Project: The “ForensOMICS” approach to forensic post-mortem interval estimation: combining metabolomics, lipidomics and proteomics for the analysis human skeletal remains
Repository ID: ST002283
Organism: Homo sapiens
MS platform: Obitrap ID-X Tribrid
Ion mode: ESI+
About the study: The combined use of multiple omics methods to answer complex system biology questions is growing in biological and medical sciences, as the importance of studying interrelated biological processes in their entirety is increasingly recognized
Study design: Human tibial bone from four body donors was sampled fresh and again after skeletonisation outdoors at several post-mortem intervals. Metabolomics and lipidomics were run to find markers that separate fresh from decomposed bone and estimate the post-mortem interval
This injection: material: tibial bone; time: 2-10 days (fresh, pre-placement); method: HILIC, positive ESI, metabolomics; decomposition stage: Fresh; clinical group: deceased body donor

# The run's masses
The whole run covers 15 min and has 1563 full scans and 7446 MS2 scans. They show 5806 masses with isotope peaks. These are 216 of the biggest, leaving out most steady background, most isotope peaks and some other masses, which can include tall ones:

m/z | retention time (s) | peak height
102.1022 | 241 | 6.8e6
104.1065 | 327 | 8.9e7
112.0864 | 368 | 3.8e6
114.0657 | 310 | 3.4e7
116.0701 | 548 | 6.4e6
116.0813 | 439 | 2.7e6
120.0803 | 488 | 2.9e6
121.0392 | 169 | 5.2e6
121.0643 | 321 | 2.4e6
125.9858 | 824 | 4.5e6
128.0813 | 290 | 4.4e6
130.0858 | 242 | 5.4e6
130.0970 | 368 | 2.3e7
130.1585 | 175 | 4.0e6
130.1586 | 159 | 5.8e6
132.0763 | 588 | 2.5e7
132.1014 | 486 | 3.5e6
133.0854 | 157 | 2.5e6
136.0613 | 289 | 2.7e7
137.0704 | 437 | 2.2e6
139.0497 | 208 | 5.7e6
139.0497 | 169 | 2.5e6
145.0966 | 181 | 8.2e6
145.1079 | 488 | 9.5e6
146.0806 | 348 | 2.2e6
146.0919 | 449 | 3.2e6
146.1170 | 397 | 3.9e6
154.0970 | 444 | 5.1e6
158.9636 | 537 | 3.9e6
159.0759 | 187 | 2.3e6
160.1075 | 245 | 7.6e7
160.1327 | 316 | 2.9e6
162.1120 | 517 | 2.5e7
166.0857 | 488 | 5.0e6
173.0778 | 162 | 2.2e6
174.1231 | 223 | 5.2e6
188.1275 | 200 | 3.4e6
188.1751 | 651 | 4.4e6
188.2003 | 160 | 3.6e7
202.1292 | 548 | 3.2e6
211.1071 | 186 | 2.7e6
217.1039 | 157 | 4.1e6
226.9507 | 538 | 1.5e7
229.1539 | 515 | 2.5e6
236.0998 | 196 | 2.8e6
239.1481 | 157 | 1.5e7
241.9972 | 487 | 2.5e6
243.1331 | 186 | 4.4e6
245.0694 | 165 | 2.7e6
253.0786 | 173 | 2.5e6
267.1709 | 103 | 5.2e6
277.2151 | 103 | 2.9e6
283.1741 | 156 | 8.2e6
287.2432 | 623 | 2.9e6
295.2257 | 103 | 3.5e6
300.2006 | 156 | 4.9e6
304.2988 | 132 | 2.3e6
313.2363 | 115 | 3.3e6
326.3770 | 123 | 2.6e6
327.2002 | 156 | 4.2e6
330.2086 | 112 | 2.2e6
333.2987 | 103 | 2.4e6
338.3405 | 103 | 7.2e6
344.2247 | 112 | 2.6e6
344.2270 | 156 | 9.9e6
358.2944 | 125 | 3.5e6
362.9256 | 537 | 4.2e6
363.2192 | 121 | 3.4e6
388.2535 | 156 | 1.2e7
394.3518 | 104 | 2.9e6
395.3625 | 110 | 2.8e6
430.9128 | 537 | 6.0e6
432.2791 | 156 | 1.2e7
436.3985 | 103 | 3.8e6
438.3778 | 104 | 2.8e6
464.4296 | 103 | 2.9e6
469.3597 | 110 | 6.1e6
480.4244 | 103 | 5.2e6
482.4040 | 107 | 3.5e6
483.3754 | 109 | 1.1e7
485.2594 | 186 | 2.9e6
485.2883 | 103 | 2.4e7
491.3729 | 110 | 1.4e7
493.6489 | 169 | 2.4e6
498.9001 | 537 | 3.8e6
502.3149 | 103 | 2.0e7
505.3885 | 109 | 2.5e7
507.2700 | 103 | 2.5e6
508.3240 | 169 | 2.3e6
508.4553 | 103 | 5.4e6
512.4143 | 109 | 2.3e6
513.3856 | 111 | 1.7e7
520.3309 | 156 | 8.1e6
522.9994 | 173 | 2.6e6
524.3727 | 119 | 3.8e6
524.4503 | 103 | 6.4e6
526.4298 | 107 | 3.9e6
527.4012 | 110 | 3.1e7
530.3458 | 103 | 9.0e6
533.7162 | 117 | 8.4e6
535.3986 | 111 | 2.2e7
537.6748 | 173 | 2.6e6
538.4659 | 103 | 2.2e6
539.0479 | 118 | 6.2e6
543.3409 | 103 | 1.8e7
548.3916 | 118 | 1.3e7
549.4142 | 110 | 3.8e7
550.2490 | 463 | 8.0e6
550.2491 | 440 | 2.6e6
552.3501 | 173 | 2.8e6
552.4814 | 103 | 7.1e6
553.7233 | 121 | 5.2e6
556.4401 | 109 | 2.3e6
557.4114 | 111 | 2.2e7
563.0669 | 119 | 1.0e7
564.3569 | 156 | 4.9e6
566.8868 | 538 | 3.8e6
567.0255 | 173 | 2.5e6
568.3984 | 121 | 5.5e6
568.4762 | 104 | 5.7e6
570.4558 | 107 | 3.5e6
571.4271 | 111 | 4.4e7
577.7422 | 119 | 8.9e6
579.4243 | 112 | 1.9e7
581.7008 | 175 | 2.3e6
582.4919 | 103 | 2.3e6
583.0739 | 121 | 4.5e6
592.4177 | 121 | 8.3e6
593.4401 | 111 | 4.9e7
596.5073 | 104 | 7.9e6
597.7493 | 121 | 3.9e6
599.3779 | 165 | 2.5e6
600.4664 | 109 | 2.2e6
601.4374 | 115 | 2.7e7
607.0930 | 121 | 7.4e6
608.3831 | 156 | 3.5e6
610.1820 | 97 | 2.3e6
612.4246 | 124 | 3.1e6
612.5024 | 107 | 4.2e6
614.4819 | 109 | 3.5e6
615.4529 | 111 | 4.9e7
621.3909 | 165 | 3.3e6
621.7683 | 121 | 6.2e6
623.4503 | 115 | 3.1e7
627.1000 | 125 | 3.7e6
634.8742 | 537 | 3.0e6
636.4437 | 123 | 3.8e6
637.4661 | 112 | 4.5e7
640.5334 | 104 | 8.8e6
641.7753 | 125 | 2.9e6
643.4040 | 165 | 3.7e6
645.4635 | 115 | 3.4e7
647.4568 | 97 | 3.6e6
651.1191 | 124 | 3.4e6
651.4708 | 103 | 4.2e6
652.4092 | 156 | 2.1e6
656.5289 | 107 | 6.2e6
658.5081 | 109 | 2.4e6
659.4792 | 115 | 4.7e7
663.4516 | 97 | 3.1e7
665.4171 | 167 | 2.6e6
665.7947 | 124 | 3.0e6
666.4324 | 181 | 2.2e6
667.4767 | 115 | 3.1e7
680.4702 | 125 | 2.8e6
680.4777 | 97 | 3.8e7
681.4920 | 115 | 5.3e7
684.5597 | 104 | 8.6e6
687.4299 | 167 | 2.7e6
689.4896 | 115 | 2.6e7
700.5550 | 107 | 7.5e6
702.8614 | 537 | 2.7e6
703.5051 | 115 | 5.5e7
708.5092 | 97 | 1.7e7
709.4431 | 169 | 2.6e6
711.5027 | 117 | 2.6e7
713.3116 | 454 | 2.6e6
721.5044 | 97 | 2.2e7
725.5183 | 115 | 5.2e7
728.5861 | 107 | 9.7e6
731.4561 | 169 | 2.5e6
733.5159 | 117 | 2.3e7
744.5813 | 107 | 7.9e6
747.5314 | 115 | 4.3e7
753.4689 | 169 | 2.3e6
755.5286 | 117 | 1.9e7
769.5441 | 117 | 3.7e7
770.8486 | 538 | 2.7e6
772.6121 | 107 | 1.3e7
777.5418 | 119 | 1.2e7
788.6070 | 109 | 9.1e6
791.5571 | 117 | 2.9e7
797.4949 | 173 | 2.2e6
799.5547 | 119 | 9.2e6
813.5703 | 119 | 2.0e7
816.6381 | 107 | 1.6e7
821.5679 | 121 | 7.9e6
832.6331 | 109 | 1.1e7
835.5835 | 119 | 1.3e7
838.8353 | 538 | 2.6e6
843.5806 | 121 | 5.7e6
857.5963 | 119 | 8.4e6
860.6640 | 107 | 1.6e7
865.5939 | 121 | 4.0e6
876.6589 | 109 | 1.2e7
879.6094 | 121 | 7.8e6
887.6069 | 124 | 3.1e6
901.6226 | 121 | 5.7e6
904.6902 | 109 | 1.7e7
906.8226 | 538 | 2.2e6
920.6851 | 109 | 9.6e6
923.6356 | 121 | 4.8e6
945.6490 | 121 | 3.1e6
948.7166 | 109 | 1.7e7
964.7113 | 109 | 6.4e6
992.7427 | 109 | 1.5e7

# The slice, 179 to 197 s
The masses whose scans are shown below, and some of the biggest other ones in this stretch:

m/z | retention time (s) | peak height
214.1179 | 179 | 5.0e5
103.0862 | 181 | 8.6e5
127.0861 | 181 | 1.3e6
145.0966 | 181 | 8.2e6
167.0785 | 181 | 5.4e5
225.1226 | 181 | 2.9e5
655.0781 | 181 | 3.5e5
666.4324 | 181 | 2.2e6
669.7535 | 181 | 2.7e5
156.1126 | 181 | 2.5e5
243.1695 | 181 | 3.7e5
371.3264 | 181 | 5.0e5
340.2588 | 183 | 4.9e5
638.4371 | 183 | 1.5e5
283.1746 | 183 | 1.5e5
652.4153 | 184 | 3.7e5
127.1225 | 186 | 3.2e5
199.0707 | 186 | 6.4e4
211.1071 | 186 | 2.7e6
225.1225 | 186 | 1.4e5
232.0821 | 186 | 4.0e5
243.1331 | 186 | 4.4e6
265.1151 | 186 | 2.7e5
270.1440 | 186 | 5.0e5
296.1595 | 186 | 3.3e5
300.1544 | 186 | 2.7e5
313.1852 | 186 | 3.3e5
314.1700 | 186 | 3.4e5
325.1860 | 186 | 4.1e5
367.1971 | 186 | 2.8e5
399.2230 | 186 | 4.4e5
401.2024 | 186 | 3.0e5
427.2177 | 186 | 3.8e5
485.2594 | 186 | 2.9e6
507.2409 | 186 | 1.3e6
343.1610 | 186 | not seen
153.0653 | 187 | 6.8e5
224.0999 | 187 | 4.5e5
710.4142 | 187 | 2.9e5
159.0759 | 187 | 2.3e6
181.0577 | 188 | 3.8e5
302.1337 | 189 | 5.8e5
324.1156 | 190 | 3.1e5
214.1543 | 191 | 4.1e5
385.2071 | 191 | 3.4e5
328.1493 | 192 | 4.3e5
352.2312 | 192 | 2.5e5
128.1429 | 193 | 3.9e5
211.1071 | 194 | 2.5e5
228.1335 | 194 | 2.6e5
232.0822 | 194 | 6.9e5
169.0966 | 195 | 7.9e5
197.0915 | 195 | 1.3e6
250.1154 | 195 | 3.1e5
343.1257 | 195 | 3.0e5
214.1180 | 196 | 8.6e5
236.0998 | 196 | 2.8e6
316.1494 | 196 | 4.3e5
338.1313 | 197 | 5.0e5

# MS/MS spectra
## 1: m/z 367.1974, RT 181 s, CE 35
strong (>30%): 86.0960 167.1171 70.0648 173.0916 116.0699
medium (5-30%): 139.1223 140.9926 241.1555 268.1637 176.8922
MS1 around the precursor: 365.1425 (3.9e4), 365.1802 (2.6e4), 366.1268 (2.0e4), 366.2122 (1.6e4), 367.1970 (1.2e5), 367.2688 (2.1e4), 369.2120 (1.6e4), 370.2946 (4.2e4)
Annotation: No annotation.

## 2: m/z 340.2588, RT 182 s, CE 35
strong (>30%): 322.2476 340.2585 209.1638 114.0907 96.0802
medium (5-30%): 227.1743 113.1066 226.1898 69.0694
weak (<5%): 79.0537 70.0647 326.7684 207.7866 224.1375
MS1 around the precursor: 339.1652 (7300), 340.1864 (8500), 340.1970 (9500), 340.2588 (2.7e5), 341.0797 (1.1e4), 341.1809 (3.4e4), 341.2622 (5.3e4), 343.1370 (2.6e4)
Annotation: [M+H]+ of C18H33N3O3, probably O=C1CCCCCNC(=O)CCCCCNC(=O)CCCCCN1. (p = 0.75). Likely class: Lactams.
Peaks:
- m/z 69.0694 C5H9+
- m/z 79.0537 C6H7+
- m/z 96.0802 C6H10N+
- m/z 113.1066 C6H13N2+
- m/z 114.0907 C6H12NO+
- m/z 209.1638 C12H21N2O+
- m/z 226.1898 C12H24N3O+
- m/z 227.1743 C12H23N2O2+
- m/z 322.2476 C18H32N3O2+ (loss of H2O)
- m/z 340.2585 C18H34N3O3+ (precursor)
Ranked candidates for C18H33N3O3 [M+H]+:
- O=C1CCCCCNC(=O)CCCCCNC(=O)CCCCCN1: 0.75
- something else: 0.25

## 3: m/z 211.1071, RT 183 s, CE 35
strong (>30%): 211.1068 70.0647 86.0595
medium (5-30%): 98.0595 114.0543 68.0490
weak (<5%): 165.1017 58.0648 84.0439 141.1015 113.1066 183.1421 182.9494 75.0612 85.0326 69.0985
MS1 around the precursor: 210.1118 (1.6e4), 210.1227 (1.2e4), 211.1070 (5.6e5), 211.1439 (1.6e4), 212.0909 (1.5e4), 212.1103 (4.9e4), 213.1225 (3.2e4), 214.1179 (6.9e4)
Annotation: [M+H]+ of C10H14N2O3; a weak lead is Cyclic-Pro-hyp, O=C1C2CC(O)CN2C(=O)C2CCCN12 or something close to it. (p = 0.59). Likely class: Carboxylic acids and derivatives.
Peaks:
- m/z 58.0648 C3H8N+
- m/z 68.0490 C4H6N+
- m/z 70.0647 C4H8N+
- m/z 84.0439 C4H6NO+
- m/z 86.0595 C4H8NO+
- m/z 98.0595 C5H8NO+
- m/z 114.0543 C5H8NO2+ (loss of C5H7NO)
- m/z 165.1017 C9H13N2O+ (loss of CH2O2)
- m/z 211.1068 C10H15N2O3+ (precursor)

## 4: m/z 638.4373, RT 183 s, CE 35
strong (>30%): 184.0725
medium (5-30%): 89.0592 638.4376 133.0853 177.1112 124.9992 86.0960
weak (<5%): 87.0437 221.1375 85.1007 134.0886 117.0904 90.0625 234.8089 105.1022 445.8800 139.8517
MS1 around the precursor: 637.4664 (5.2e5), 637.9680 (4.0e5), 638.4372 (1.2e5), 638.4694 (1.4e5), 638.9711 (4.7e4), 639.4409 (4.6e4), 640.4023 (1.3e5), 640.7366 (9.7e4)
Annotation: Tentatively the lipid PC O-24:1;O2 (C32H64NO9P, [M+H]+). (p = 0.69) The spectrum may be mixed.
Peaks:
- m/z 86.0960 C5H12N+
- m/z 87.0437 C4H7O2+
- m/z 124.9992 C2H6O4P+
- m/z 184.0725 C5H15NO4P+
- m/z 638.4376 C32H65NO9P+ (precursor)

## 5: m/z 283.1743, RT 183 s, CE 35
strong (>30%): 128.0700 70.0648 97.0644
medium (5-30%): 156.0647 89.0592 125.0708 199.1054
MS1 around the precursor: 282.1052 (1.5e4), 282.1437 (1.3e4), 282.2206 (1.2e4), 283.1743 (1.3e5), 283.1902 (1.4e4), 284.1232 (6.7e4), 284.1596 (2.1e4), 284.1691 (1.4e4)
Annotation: Not annotated.

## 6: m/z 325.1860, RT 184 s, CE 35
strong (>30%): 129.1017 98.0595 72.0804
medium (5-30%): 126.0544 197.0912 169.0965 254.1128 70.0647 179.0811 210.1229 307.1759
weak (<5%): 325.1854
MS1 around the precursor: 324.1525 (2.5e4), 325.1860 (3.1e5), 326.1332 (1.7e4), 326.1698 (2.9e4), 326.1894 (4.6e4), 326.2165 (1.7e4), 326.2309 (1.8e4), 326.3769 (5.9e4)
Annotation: C15H25N4O4+; most likely C15H24N4O4 as [M+H]+. No structure assigned. (p = 0.94). Likely class: Carboxylic acids and derivatives.
Peaks:
- m/z 70.0647 C4H8N+
- m/z 72.0804 C4H10N+
- m/z 98.0595 C5H8NO+
- m/z 126.0544 C6H8NO2+
- m/z 129.1017 C6H13N2O+
- m/z 169.0965 C8H13N2O2+
- m/z 179.0811 C9H11N2O2+
- m/z 197.0912 C9H13N2O3+
- m/z 210.1229 C10H16N3O2+
- m/z 254.1128 C11H16N3O4+ (loss of C4H9N)
- m/z 307.1759 C15H23N4O3+ (loss of H2O)
- m/z 325.1854 C15H25N4O4+ (precursor)
Ranked candidates for C15H24N4O4 [M+H]+:
- CC(NC(=O)C1CCCN1C=O)C(=O)NCC(=O)N1CCCC1 (in silico): 0.16
- something else: 0.84

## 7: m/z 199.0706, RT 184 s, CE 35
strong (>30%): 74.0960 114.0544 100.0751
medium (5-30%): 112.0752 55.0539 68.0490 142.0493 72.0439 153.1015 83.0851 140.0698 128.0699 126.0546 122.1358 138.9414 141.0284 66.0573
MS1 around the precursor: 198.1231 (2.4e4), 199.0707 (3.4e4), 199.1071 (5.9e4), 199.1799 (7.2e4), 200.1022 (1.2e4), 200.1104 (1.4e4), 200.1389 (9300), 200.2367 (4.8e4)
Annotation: The ion is C8H11N2O4+. This scan alone may not settle the call. (p = 0.97) The spectrum may be mixed.
Peaks:
- m/z 55.0539 C4H7+
- m/z 68.0490 C4H6N+
- m/z 72.0439 C3H6NO+
- m/z 83.0851 C6H11+
- m/z 100.0751 C5H10NO+ (loss of C3HNO3)
- m/z 112.0752 C6H10NO+ (loss of C2HNO3)
- m/z 114.0544 C5H8NO2+ (loss of C3H3NO2)
- m/z 126.0546 C6H8NO2+ (loss of C2H3NO2)
- m/z 128.0699 C6H10NO2+ (loss of C2HNO2)
- m/z 140.0698 C7H10NO2+ (loss of CHNO2)
- m/z 141.0284 C5H5N2O3+ (loss of C3H6O)
- m/z 142.0493 C6H8NO3+ (loss of C2H3NO)

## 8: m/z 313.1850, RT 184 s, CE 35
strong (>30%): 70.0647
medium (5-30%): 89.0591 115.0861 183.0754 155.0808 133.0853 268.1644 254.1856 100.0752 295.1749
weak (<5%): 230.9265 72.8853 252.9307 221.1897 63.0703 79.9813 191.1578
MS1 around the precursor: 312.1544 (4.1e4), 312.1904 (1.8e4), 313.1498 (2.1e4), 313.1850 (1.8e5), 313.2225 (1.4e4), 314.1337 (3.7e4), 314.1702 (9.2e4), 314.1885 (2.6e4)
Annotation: Tentative composition C14H25N4O4+. (p = 0.63).
Peaks:
- m/z 70.0647 C4H8N+
- m/z 100.0752 C5H10NO+
- m/z 115.0861 C5H11N2O+
- m/z 155.0808 C7H11N2O2+
- m/z 183.0754 C8H11N2O3+
- m/z 254.1856 C13H24N3O2+ (loss of CHNO2)
- m/z 268.1644 C13H22N3O3+ (loss of CH3NO)
- m/z 295.1749 C14H23N4O3+ (loss of H2O)

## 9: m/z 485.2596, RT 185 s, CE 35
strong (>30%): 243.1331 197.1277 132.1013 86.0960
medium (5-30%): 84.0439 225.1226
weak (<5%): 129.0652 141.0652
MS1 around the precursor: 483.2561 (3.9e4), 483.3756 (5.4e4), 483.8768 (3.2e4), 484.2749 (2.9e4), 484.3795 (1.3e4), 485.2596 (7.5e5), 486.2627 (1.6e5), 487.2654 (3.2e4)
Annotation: Tentative composition C22H37N4O8+. (p = 0.90). Likely class: Carboxylic acids and derivatives.
Peaks:
- m/z 84.0439 C4H6NO+
- m/z 86.0960 C5H12N+
- m/z 129.0652 C5H9N2O2+
- m/z 132.1013 C6H14NO2+
- m/z 197.1277 C10H17N2O2+
- m/z 225.1226 C11H17N2O3+
- m/z 243.1331 C11H19N2O4+

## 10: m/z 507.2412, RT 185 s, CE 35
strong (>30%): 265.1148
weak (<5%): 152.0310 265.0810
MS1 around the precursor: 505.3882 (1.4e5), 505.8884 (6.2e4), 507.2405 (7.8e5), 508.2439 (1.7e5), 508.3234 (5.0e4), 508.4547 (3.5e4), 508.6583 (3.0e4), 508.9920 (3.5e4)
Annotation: Tentative composition C22H36N4NaO8+. (p = 0.73).
Peaks:
- m/z 265.1148 C11H18N2NaO4+

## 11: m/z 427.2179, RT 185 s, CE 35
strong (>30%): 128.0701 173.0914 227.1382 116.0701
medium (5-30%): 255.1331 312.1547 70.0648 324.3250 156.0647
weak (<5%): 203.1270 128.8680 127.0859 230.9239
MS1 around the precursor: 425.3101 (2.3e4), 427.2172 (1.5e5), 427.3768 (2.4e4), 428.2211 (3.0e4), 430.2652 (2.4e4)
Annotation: Tentative composition C19H31N4O7+. (p = 0.57).
Peaks:
- m/z 70.0648 C4H8N+
- m/z 116.0701 C5H10NO2+
- m/z 128.0701 C6H10NO2+
- m/z 156.0647 C7H10NO3+
- m/z 173.0914 C7H13N2O3+
- m/z 227.1382 C11H19N2O3+
- m/z 255.1331 C12H19N2O4+
- m/z 312.1547 C14H22N3O5+

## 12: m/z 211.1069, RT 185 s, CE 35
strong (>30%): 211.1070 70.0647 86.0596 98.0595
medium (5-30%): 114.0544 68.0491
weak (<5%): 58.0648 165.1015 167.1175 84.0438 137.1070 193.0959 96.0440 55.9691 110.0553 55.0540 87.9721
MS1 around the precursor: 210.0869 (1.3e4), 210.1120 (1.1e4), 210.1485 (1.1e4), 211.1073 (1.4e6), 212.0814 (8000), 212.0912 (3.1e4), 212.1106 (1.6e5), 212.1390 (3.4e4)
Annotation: [M+H]+ of C10H14N2O3; a weak lead is Cyclic-Pro-hyp, O=C1C2CC(O)CN2C(=O)C2CCCN12 or something close to it. (p = 0.60). Likely class: Carboxylic acids and derivatives.
Peaks:
- m/z 58.0648 C3H8N+
- m/z 68.0491 C4H6N+
- m/z 70.0647 C4H8N+
- m/z 86.0596 C4H8NO+
- m/z 98.0595 C5H8NO+
- m/z 114.0544 C5H8NO2+ (loss of C5H7NO)
- m/z 211.1070 C10H15N2O3+ (precursor)

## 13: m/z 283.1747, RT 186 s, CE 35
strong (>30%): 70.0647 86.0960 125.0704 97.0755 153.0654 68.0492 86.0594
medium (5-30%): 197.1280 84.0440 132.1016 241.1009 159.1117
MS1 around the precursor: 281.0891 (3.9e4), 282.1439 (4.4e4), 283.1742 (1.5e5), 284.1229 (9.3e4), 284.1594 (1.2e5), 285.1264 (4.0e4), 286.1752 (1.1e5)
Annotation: Ranked ion formulas (unconfirmed): C13H23N4O3+ 0.15.

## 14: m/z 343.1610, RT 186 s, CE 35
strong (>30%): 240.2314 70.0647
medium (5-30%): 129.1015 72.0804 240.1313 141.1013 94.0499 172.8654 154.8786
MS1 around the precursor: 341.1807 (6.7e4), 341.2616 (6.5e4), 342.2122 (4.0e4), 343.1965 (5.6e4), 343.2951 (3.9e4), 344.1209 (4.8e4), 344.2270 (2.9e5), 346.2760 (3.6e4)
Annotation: Tentative composition C14H23N4O6+. This scan alone may not settle the call. Much of the strong signal is not assigned to this ion.

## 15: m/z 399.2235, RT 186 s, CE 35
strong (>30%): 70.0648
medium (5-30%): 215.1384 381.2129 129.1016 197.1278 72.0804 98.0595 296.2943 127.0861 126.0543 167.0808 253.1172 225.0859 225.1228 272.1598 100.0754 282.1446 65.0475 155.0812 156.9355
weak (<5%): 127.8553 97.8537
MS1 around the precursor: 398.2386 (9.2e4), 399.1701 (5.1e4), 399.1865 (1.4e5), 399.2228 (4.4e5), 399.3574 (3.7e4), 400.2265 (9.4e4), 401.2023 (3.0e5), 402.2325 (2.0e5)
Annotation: C18H31N4O6+; most likely C18H30N4O6 as [M+H]+. No structure assigned. (p = 0.84).
Peaks:
- m/z 70.0648 C4H8N+
- m/z 72.0804 C4H10N+
- m/z 98.0595 C5H8NO+
- m/z 100.0754 C5H10NO+
- m/z 126.0543 C6H8NO2+
- m/z 127.0861 C6H11N2O+
- m/z 129.1016 C6H13N2O+
- m/z 155.0812 C7H11N2O2+
- m/z 167.0808 C8H11N2O2+
- m/z 197.1278 C10H17N2O2+
- m/z 215.1384 C10H19N2O3+
- m/z 225.0859 C10H13N2O4+
- m/z 225.1228 C11H17N2O3+
- m/z 253.1172 C12H17N2O4+
- m/z 272.1598 C12H22N3O4+

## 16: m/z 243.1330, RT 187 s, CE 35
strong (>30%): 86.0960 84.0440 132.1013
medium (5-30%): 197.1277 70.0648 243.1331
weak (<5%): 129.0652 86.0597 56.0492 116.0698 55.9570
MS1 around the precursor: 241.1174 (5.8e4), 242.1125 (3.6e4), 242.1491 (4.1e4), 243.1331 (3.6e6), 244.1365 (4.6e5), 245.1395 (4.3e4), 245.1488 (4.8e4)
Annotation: Appears at about the same time as scan 9, whose fragments include this mass, so it may be a piece broken off in the ion source. Without that clue: Level 3: related to the [M+H]+ ion of Pyroglutamylvaline, CC(C)C(NC(=O)C1CCC(=O)N1)C(=O)O, with +CH2 (+14.0157 Da). Ion C11H19N2O4+, neutral C11H18N2O4. Reads as one more CH2 (methylated form or homolog). The scaffold is a hypothesis.
Peaks:
- m/z 56.0492 C3H6N+
- m/z 70.0648 C4H8N+
- m/z 84.0440 C4H6NO+
- m/z 86.0960 C5H12N+
- m/z 116.0698 C5H10NO2+
- m/z 129.0652 C5H9N2O2+
- m/z 132.1013 C6H14NO2+
- m/z 197.1277 C10H17N2O2+ (loss of CH2O2)
- m/z 243.1331 C11H19N2O4+ (precursor)

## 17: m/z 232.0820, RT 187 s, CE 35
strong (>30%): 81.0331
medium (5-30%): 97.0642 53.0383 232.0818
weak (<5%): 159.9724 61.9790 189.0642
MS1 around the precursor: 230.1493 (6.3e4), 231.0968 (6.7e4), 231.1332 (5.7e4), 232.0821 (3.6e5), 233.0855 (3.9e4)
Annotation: Tentative composition C10H10N5O2+. (p = 0.51).
Peaks:
- m/z 53.0383 C4H5+
- m/z 81.0331 C5H5O+
- m/z 232.0818 C10H10N5O2+ (precursor)
Ranked candidates for C10H9N5O2 [M+H]+:
- N2-(Furan-2-yl)methyl-guanine, O=c1[nH]c(NCc2ccco2)nc2nc[nH]c12: 0.49
- something else: 0.51

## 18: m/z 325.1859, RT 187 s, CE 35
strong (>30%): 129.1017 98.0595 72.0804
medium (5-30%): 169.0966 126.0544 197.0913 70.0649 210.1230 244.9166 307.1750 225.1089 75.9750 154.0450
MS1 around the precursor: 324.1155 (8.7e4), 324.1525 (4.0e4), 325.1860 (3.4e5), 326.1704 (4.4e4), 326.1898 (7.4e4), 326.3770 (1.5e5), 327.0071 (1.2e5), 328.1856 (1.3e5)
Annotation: C15H25N4O4+; most likely C15H24N4O4 as [M+H]+. No structure assigned. (p = 0.92). Likely class: Carboxylic acids and derivatives.
Peaks:
- m/z 70.0649 C4H8N+
- m/z 72.0804 C4H10N+
- m/z 98.0595 C5H8NO+
- m/z 126.0544 C6H8NO2+
- m/z 129.1017 C6H13N2O+
- m/z 169.0966 C8H13N2O2+
- m/z 197.0913 C9H13N2O3+
- m/z 210.1230 C10H16N3O2+
- m/z 307.1750 C15H23N4O3+ (loss of H2O)
Ranked candidates for C15H24N4O4 [M+H]+:
- CC(NC(=O)C1CCCN1C=O)C(=O)NCC(=O)N1CCCC1 (in silico): 0.16
- something else: 0.84

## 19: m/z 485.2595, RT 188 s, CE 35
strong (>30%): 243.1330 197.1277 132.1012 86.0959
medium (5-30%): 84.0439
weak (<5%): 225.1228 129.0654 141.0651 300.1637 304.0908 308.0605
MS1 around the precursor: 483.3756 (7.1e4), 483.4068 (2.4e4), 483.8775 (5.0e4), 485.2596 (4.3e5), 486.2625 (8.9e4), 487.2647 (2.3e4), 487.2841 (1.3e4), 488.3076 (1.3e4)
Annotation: Comes out with scan 16, and the two masses fit one molecule, C11H18N2O4, as [M+H]+ there and [2M+H]+ here. So this ion is probably C22H37N4O8+.
Peaks:
- m/z 84.0439 C4H6NO+
- m/z 86.0959 C5H12N+
- m/z 132.1012 C6H14NO2+
- m/z 197.1277 C10H17N2O2+
- m/z 225.1228 C11H17N2O3+
- m/z 243.1330 C11H19N2O4+

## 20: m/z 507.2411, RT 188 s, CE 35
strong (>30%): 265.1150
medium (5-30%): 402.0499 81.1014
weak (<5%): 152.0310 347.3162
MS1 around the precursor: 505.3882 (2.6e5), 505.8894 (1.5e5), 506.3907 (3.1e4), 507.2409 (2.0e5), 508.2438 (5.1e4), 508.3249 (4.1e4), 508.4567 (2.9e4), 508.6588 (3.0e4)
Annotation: Comes out with scan 16, and together they fit one molecule, C11H18N2O4, as [M+H]+ there and [2M+Na]+ here. That would make the ion C22H36N4NaO8+.
Peaks:
- m/z 152.0310 C5H7NNaO3+
- m/z 265.1150 C11H18N2NaO4+

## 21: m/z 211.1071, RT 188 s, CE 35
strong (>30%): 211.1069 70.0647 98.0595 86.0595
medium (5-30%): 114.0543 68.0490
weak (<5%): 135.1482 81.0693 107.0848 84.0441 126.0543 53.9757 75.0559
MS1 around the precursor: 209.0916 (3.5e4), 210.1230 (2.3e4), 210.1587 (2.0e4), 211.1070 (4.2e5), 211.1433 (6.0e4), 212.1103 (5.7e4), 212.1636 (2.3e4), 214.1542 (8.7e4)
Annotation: [M+H]+ of C10H14N2O3; a weak lead is Cyclic-Pro-hyp, O=C1C2CC(O)CN2C(=O)C2CCCN12 or something close to it. (p = 0.59). Likely class: Carboxylic acids and derivatives.
Peaks:
- m/z 68.0490 C4H6N+
- m/z 70.0647 C4H8N+
- m/z 81.0693 C6H9+
- m/z 84.0441 C4H6NO+
- m/z 86.0595 C4H8NO+
- m/z 98.0595 C5H8NO+
- m/z 107.0848 C8H11+
- m/z 114.0543 C5H8NO2+ (loss of C5H7NO)
- m/z 126.0543 C6H8NO2+ (loss of C4H7NO)
- m/z 211.1069 C10H15N2O3+ (precursor)

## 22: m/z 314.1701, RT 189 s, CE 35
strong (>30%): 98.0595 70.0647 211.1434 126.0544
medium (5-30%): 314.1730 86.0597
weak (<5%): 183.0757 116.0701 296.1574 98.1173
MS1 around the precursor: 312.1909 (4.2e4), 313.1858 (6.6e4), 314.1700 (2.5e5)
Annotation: C14H24N3O5+; most likely C14H23N3O5 as [M+H]+. No structure assigned. (p = 0.98).
Peaks:
- m/z 70.0647 C4H8N+
- m/z 86.0597 C4H8NO+
- m/z 98.0595 C5H8NO+
- m/z 126.0544 C6H8NO2+
- m/z 211.1434 C11H19N2O2+
- m/z 314.1730 C14H24N3O5+ (precursor)
Ranked candidates for C14H23N3O5 [M+H]+:
- CC(C)CC(NC(=O)C1CCCN1C=O)C(=O)NCC(=O)O (in silico): 0.08
- CCC(C)C(NC(=O)C1CCCN1C=O)C(=O)NCC(=O)O (in silico): 0.08
- something else: 0.84

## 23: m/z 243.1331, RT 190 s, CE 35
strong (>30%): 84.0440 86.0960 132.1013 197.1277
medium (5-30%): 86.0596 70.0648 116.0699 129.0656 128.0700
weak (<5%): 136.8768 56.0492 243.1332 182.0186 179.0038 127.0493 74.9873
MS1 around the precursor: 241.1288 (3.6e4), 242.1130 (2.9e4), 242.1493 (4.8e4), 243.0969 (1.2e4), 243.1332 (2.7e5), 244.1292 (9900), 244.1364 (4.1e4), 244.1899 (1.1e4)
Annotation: Appears at about the same time as scan 9, which has this ion among its fragments, so it may be a piece formed before the scan. Going by this scan only: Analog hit: Pyroglutamylvaline | CC(C)C(NC(=O)C1CCC(=O)N1)C(=O)O | [M+H]+ | delta +14.0157 | +CH2. Formula C11H18N2O4, [M+H]+. Probably one more CH2 (methylated form or homolog); the site is not known. The link is tentative.
Peaks:
- m/z 56.0492 C3H6N+
- m/z 70.0648 C4H8N+
- m/z 84.0440 C4H6NO+
- m/z 86.0960 C5H12N+
- m/z 116.0699 C5H10NO2+
- m/z 129.0656 C5H9N2O2+
- m/z 132.1013 C6H14NO2+
- m/z 197.1277 C10H17N2O2+ (loss of CH2O2)
- m/z 243.1332 C11H19N2O4+ (precursor)

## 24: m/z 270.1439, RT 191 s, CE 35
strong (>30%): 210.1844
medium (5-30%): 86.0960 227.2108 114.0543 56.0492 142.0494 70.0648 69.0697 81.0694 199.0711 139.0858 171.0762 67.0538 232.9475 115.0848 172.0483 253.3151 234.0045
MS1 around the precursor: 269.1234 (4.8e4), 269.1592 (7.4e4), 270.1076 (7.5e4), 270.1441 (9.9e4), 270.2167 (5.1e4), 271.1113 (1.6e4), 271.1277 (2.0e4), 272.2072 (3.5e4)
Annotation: Tentative composition C12H20N3O4+. This scan alone may not settle the call. Much of the strong signal is not assigned to this ion. The spectrum may be mixed.

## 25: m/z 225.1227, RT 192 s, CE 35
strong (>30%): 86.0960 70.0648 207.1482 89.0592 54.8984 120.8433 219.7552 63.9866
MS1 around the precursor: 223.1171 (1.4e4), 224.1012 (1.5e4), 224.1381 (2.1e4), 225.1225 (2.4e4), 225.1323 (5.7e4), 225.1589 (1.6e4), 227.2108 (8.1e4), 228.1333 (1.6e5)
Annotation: Tentative composition C11H17N2O3+. The spectrum may be mixed.

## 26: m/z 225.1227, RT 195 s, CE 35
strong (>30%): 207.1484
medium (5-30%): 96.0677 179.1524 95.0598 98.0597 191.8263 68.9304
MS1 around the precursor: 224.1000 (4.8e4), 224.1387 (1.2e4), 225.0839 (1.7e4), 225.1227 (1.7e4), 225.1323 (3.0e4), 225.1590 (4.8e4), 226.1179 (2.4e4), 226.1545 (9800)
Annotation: Tentative composition C11H17N2O3+. This scan alone may not settle the call. Much of the strong signal is not assigned to this ion. The spectrum may be mixed.

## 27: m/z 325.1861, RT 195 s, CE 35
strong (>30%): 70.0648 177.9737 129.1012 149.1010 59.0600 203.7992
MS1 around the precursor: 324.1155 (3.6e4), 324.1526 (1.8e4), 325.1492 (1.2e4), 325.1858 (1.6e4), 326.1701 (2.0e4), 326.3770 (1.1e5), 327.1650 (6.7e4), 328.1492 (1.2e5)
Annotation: C15H25N4O4+; most likely C15H24N4O4 as [M+H]+. No structure assigned. This scan alone may not settle the call. (p = 0.87).
Peaks:
- m/z 59.0600 C2H7N2+
- m/z 70.0648 C4H8N+
- m/z 129.1012 C6H13N2O+
Ranked candidates for C15H24N4O4 [M+H]+:
- CC(NC(=O)C1CCCN1C=O)C(=O)NCC(=O)N1CCCC1 (in silico): 0.14
- something else: 0.86

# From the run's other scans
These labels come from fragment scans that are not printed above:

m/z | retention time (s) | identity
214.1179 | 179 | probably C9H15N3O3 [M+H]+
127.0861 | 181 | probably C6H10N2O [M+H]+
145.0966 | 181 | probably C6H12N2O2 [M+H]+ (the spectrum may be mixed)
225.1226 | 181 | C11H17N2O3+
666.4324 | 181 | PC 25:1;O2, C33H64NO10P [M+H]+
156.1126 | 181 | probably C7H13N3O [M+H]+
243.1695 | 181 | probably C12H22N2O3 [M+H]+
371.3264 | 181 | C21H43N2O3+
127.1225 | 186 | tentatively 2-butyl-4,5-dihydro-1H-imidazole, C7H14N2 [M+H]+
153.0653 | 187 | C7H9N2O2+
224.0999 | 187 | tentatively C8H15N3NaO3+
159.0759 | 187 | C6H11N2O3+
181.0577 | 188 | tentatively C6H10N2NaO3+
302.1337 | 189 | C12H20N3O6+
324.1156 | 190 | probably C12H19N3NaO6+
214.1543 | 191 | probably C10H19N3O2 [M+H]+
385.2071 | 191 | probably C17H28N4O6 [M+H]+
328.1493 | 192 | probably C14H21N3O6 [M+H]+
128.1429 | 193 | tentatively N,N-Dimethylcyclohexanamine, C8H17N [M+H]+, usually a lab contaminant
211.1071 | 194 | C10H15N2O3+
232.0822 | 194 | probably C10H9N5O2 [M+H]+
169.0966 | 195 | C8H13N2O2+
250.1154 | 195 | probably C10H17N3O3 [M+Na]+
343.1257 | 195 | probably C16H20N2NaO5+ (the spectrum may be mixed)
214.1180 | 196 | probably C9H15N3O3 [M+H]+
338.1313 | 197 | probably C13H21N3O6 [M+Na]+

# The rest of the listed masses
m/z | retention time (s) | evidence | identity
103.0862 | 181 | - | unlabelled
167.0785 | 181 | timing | probably [M+Na]+ of the molecule that gives 145.0966 (C6H12N2O2)
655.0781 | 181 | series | likely an ethoxylated polymer, one of a series with steps of C2H4O
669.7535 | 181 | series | likely an ethoxylated polymer, one of a series with steps of C2H4O
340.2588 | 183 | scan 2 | likely O=C1CCCCCNC(=O)CCCCCNC(=O)CCCCCN1, C18H33N3O3 [M+H]+, usually a lab contaminant
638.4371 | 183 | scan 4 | tentatively PC O-24:1;O2, C32H64NO9P [M+H]+ (the spectrum may be mixed)
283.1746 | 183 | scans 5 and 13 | unlabelled
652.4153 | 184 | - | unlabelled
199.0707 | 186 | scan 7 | probably C8H11N2O4+ (the spectrum may be mixed)
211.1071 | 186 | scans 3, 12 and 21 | tentatively Cyclic-Pro-hyp or an isomer, C10H14N2O3 [M+H]+
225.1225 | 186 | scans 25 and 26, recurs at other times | tentatively C11H17N2O3+ (the spectrum may be mixed) (perhaps background, or a peak's tail)
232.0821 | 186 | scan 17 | tentatively C10H10N5O2+
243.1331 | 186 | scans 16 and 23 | probably C11H18N2O4 [M+H]+
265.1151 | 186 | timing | probably [M+Na]+ of the molecule that gives 243.1331 (C11H18N2O4)
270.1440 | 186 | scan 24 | tentatively C12H20N3O4+ (the spectrum may be mixed)
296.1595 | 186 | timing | probably [M+H-H2O]+ of the molecule that gives 314.1700 (C14H23N3O5)
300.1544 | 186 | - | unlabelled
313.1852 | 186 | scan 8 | tentatively C14H25N4O4+
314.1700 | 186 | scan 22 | probably C14H23N3O5 [M+H]+
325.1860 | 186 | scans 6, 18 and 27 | probably C15H24N4O4 [M+H]+
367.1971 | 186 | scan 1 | unlabelled
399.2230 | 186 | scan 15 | probably C18H30N4O6 [M+H]+
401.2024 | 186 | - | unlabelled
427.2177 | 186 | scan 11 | tentatively C19H31N4O7+
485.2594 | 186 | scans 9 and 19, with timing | probably [2M+H]+ of the molecule that gives 243.1331 (C11H18N2O4)
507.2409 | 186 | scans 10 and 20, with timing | probably [2M+Na]+ of the molecule that gives 243.1331 (C11H18N2O4)
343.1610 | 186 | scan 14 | tentatively C14H23N4O6+ (the spectrum may be mixed) (not in the survey scan, so doubtful)
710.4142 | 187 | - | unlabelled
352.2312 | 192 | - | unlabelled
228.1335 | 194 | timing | probably [M+H]+ of the molecule that gives 250.1154 (C10H17N3O3)
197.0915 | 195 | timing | probably [M+H-NH3]+ of the molecule that gives 214.1180 (C9H15N3O3)
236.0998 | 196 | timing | probably [M+Na]+ of the molecule that gives 214.1180 (C9H15N3O3)
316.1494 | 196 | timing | probably [M+H]+ of the molecule that gives 338.1313 (C13H21N3O6)

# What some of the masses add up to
- At 181 s, 2 masses probably come from one molecule, C6H12N2O2: 145.0966 [M+H]+ and 167.0785 [M+Na]+.
- At 186 s, 4 masses probably come from one molecule, C11H18N2O4: 243.1331 [M+H]+, 265.1151 [M+Na]+, 485.2594 [2M+H]+ and 507.2409 [2M+Na]+.
- At 186 s, 2 masses probably come from one molecule, C14H23N3O5: 314.1700 [M+H]+ and 296.1595 [M+H-H2O]+.
- At 195 s, 2 masses probably come from one molecule, C10H17N3O3: 250.1154 [M+Na]+ and 228.1335 [M+H]+.
- At 196 s, 3 masses probably come from one molecule, C9H15N3O3: 214.1180 [M+H]+, 236.0998 [M+Na]+ and 197.0915 [M+H-NH3]+.
- At 197 s, 2 masses probably come from one molecule, C13H21N3O6: 338.1313 [M+Na]+ and 316.1494 [M+H]+.